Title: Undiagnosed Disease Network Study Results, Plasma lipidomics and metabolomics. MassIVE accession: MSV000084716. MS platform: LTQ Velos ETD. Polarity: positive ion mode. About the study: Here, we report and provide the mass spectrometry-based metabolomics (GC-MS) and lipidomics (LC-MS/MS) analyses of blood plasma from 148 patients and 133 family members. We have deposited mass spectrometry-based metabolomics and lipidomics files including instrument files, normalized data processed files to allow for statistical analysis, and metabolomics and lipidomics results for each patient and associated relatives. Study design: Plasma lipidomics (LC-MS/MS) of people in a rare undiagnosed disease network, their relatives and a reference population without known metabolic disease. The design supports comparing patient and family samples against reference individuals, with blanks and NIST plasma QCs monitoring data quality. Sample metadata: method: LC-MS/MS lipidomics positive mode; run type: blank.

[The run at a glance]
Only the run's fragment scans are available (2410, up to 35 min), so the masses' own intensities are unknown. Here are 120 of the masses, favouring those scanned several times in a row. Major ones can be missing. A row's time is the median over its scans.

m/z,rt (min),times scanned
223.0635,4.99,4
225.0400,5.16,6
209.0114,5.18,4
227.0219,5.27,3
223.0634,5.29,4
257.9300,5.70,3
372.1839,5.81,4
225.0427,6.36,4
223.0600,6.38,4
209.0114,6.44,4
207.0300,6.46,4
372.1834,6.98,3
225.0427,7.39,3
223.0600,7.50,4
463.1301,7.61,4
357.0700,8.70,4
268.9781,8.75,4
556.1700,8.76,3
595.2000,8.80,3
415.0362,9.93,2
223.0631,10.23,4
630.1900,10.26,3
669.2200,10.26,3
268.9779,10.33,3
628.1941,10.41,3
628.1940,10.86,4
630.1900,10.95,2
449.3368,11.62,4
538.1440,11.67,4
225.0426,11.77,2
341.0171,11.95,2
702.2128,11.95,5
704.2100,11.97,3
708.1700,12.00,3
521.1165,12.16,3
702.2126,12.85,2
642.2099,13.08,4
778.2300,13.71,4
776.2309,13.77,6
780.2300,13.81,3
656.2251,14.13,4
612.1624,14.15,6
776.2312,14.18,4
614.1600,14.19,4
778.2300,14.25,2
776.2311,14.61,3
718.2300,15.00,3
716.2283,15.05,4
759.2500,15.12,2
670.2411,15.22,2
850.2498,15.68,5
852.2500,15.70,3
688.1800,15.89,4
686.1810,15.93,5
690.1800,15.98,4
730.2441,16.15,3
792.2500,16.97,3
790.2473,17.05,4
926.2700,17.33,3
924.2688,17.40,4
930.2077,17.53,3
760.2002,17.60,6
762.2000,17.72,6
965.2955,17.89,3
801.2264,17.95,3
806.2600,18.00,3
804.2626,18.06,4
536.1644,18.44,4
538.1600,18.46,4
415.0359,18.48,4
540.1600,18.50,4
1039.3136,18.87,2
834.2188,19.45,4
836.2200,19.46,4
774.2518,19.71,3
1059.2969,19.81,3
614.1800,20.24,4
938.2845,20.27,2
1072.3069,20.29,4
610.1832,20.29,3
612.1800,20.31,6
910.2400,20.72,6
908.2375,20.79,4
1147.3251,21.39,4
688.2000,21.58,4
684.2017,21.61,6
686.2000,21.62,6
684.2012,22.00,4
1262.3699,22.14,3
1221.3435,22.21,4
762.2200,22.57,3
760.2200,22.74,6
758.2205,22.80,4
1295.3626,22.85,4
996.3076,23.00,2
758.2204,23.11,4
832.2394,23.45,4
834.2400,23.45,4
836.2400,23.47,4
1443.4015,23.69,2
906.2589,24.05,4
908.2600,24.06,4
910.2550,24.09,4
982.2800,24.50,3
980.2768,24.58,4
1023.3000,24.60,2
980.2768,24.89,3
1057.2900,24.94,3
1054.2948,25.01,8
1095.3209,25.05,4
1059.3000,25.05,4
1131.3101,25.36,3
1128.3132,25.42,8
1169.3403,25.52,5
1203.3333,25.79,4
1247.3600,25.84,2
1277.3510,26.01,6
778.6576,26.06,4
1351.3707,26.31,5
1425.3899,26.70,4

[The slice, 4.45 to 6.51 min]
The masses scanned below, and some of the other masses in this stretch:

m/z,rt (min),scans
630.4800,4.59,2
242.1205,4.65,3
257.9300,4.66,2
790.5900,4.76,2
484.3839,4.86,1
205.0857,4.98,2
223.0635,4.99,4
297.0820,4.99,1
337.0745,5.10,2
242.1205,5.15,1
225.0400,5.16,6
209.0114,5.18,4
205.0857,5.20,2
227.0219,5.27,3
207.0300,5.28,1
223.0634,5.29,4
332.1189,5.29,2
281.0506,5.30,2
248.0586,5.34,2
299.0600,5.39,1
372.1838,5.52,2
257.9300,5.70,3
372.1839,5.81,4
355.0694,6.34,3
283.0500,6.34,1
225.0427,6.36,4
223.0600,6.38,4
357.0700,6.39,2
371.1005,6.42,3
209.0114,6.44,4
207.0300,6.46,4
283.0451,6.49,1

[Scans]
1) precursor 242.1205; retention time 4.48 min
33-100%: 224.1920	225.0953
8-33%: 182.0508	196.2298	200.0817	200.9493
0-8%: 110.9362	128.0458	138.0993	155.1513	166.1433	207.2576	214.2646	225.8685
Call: Best ion formula, uncertain: C12H20NO2S+. Some main peaks are unassigned, so the spectrum may be mixed.

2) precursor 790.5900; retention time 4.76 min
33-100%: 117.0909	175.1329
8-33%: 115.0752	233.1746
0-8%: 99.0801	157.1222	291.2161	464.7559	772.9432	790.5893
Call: Likely CC(O)COC(C)COC(C)COC(C)COC(C)COC(C)COC(C)COC(C)COC(C)COC(C)COC(C)COC(C)COC(C)CO (C39H80O14, [M+NH4]+). (p = 0.75).
Chance of each structure for C39H80O14 [M+NH4]+:
75% CC(O)COC(C)COC(C)COC(C)COC(C)COC(C)COC(C)COC(C)COC(C)COC(C)COC(C)COC(C)COC(C)CO
25% other
Assigned peaks:
99.0801: C6H11O+
115.0752: C6H11O2+
117.0909: C6H13O2+
175.1329: C9H19O3+
233.1746: C12H25O4+
790.5893: C39H84NO14+ (precursor)

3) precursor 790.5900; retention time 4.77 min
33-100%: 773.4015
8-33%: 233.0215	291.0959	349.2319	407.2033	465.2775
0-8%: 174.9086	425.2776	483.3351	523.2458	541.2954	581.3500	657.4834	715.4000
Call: Composition C39H84NO14+; not identified further. A better scan would help confirm this. Some main peaks are unassigned, so the spectrum may be mixed.

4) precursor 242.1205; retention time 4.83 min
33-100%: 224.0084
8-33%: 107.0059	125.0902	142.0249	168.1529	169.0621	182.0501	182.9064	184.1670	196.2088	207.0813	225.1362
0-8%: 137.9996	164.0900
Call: Best ion formula, uncertain: C12H20NO2S+. A better scan would help confirm this. Some main peaks are unassigned, so the spectrum may be mixed.

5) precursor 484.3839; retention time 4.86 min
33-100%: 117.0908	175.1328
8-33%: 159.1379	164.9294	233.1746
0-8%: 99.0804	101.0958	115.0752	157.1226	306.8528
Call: C24H54NO8+; most likely C24H50O8 as [M+NH4]+. No structure assigned. (p = 0.97).
Chance of each structure for C24H50O8 [M+NH4]+:
20% CCCOC(C)COC(C)COC(C)COC(C)COC(C)COC(C)COC(C)CO
14% CC(O)COC(C)COC(C)COC(C)COC(C)COC(C)COC(C)COC(C)C (in silico)
66% other
Assigned peaks:
101.0958: C6H13O+
115.0752: C6H11O2+
117.0908: C6H13O2+
159.1379: C9H19O2+
175.1328: C9H19O3+
233.1746: C12H25O4+

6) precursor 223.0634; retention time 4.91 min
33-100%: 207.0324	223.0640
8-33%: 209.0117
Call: Reads as siloxane background ion. (p = 0.95)

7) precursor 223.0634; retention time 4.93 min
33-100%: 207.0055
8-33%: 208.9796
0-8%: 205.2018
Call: Reads as siloxane background ion. A better scan would help confirm this. (p = 0.93)

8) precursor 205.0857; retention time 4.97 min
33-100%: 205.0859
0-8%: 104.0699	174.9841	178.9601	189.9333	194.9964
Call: Best ion formula, uncertain: C12H13O3+. A better scan would help confirm this.

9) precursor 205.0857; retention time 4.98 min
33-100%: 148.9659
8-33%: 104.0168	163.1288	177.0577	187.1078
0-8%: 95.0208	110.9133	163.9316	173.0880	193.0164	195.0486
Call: Best ion formula, uncertain: C12H13O3+. A better scan would help confirm this. Some main peaks are unassigned, so the spectrum may be mixed.

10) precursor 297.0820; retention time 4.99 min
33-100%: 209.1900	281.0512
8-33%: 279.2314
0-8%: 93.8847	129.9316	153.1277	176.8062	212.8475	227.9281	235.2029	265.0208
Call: Reads as siloxane background ion. (p = 0.95)

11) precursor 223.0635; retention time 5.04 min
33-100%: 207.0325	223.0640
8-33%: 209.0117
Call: Reads as siloxane background ion. (p = 0.95)

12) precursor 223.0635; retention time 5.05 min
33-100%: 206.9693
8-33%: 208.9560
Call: Reads as siloxane background ion. A better scan would help confirm this. (p = 0.93)

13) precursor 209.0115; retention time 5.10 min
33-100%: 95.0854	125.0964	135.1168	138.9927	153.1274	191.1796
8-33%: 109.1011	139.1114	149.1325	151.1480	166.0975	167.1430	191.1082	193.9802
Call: Reads as inorganic or metal-containing ion. A better scan would help confirm this. (p = 0.76)

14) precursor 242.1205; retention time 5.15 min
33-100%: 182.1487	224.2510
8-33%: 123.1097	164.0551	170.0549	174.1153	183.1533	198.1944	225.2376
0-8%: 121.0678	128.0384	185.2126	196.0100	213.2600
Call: Best ion formula, uncertain: C12H20NO2S+. A better scan would help confirm this. Some main peaks are unassigned, so the spectrum may be mixed.

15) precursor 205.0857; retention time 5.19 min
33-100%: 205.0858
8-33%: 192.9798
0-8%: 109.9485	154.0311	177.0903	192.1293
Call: Best ion formula, uncertain: C12H13O3+. A better scan would help confirm this.

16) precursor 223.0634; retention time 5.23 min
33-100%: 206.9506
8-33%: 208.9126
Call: Reads as siloxane background ion. A better scan would help confirm this. (p = 0.93)

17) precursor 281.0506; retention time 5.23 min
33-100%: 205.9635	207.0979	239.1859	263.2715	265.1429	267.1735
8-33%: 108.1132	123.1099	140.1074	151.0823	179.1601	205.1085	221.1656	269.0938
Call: No formula scored well. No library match.

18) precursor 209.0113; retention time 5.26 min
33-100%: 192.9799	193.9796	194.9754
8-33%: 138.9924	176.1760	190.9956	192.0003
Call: Reads as inorganic or metal-containing ion. (p = 0.80)

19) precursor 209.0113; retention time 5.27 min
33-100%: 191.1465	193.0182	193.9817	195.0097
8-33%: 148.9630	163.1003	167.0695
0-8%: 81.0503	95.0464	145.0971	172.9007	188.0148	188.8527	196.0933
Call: Reads as inorganic or metal-containing ion. A better scan would help confirm this. (p = 0.78)

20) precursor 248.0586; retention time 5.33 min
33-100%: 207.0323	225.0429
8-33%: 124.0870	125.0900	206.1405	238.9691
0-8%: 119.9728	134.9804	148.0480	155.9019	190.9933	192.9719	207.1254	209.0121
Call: Reads as siloxane background ion. (p = 0.95)

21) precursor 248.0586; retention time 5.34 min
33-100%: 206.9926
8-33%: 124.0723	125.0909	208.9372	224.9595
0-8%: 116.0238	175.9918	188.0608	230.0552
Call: Reads as siloxane background ion. A better scan would help confirm this. (p = 0.93)

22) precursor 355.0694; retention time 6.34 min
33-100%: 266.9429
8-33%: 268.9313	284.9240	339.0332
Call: Reads as siloxane background ion. A better scan would help confirm this. (p = 0.93)

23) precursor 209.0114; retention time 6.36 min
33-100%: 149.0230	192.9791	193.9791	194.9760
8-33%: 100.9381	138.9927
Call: Reads as inorganic or metal-containing ion. (p = 0.80)

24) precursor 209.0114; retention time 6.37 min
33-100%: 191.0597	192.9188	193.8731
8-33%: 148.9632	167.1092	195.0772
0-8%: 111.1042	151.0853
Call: Reads as inorganic or metal-containing ion. A better scan would help confirm this. (p = 0.78)

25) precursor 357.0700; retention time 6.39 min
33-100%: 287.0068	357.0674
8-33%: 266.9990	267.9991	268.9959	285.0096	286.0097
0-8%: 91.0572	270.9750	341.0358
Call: Tentative formulas, best first: C15H12F3N2O5+ 0.12. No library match.

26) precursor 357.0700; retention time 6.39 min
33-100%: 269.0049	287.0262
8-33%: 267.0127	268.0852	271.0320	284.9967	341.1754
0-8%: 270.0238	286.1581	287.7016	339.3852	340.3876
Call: Tentative formulas, best first: C15H12F3N2O5+ 0.09; C18H14FN2O3S+ 0.08. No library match.

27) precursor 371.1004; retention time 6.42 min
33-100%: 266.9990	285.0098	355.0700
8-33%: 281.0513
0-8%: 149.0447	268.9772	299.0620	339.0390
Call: Reads as siloxane background ion. A better scan would help confirm this. (p = 0.93)

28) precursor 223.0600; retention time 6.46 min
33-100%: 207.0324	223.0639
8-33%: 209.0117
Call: Reads as siloxane background ion. (p = 0.95)

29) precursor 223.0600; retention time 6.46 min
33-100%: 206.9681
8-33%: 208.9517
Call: Reads as siloxane background ion. A better scan would help confirm this. (p = 0.93)

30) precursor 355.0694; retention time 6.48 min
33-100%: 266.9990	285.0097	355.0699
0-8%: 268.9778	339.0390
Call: Reads as siloxane background ion. (p = 0.95)

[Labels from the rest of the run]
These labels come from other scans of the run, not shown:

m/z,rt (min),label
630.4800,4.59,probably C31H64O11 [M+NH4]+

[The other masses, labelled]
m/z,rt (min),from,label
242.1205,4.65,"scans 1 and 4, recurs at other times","tentatively C12H20NO2S+ (the spectrum may be mixed) (perhaps background, or a peak's tail)"
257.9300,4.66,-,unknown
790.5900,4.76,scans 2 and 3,"likely CC(O)COC(C)COC(C)COC(C)COC(C)COC(C)COC(C)COC(C)COC(C)COC(C)COC(C)COC(C)COC(C)CO, C39H80O14 [M+NH4]+, usually a lab contaminant"
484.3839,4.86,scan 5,probably C24H50O8 [M+NH4]+
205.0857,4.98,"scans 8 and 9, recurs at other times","tentatively C12H13O3+ (perhaps background, or a peak's tail)"
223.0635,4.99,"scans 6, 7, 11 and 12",probably a siloxane background ion
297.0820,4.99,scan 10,probably a siloxane background ion
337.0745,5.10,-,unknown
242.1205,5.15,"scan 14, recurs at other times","tentatively C12H20NO2S+ (the spectrum may be mixed) (perhaps background, or a peak's tail)"
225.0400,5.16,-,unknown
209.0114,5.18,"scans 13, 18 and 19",probably an inorganic or metal-containing ion
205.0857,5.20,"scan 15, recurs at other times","tentatively C12H13O3+ (perhaps background, or a peak's tail)"
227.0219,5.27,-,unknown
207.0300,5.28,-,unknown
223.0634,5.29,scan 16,probably a siloxane background ion
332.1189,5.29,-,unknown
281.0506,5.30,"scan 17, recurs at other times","unknown (perhaps background, or a peak's tail)"
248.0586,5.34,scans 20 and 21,probably a siloxane background ion
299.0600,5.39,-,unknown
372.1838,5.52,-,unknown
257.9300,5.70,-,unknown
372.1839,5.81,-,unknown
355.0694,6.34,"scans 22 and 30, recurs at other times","probably a siloxane background ion (perhaps background, or a peak's tail)"
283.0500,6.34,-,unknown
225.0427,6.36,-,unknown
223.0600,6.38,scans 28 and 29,probably a siloxane background ion
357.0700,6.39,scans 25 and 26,unknown
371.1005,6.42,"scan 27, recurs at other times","probably a siloxane background ion (perhaps background, or a peak's tail)"
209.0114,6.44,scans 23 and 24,probably an inorganic or metal-containing ion
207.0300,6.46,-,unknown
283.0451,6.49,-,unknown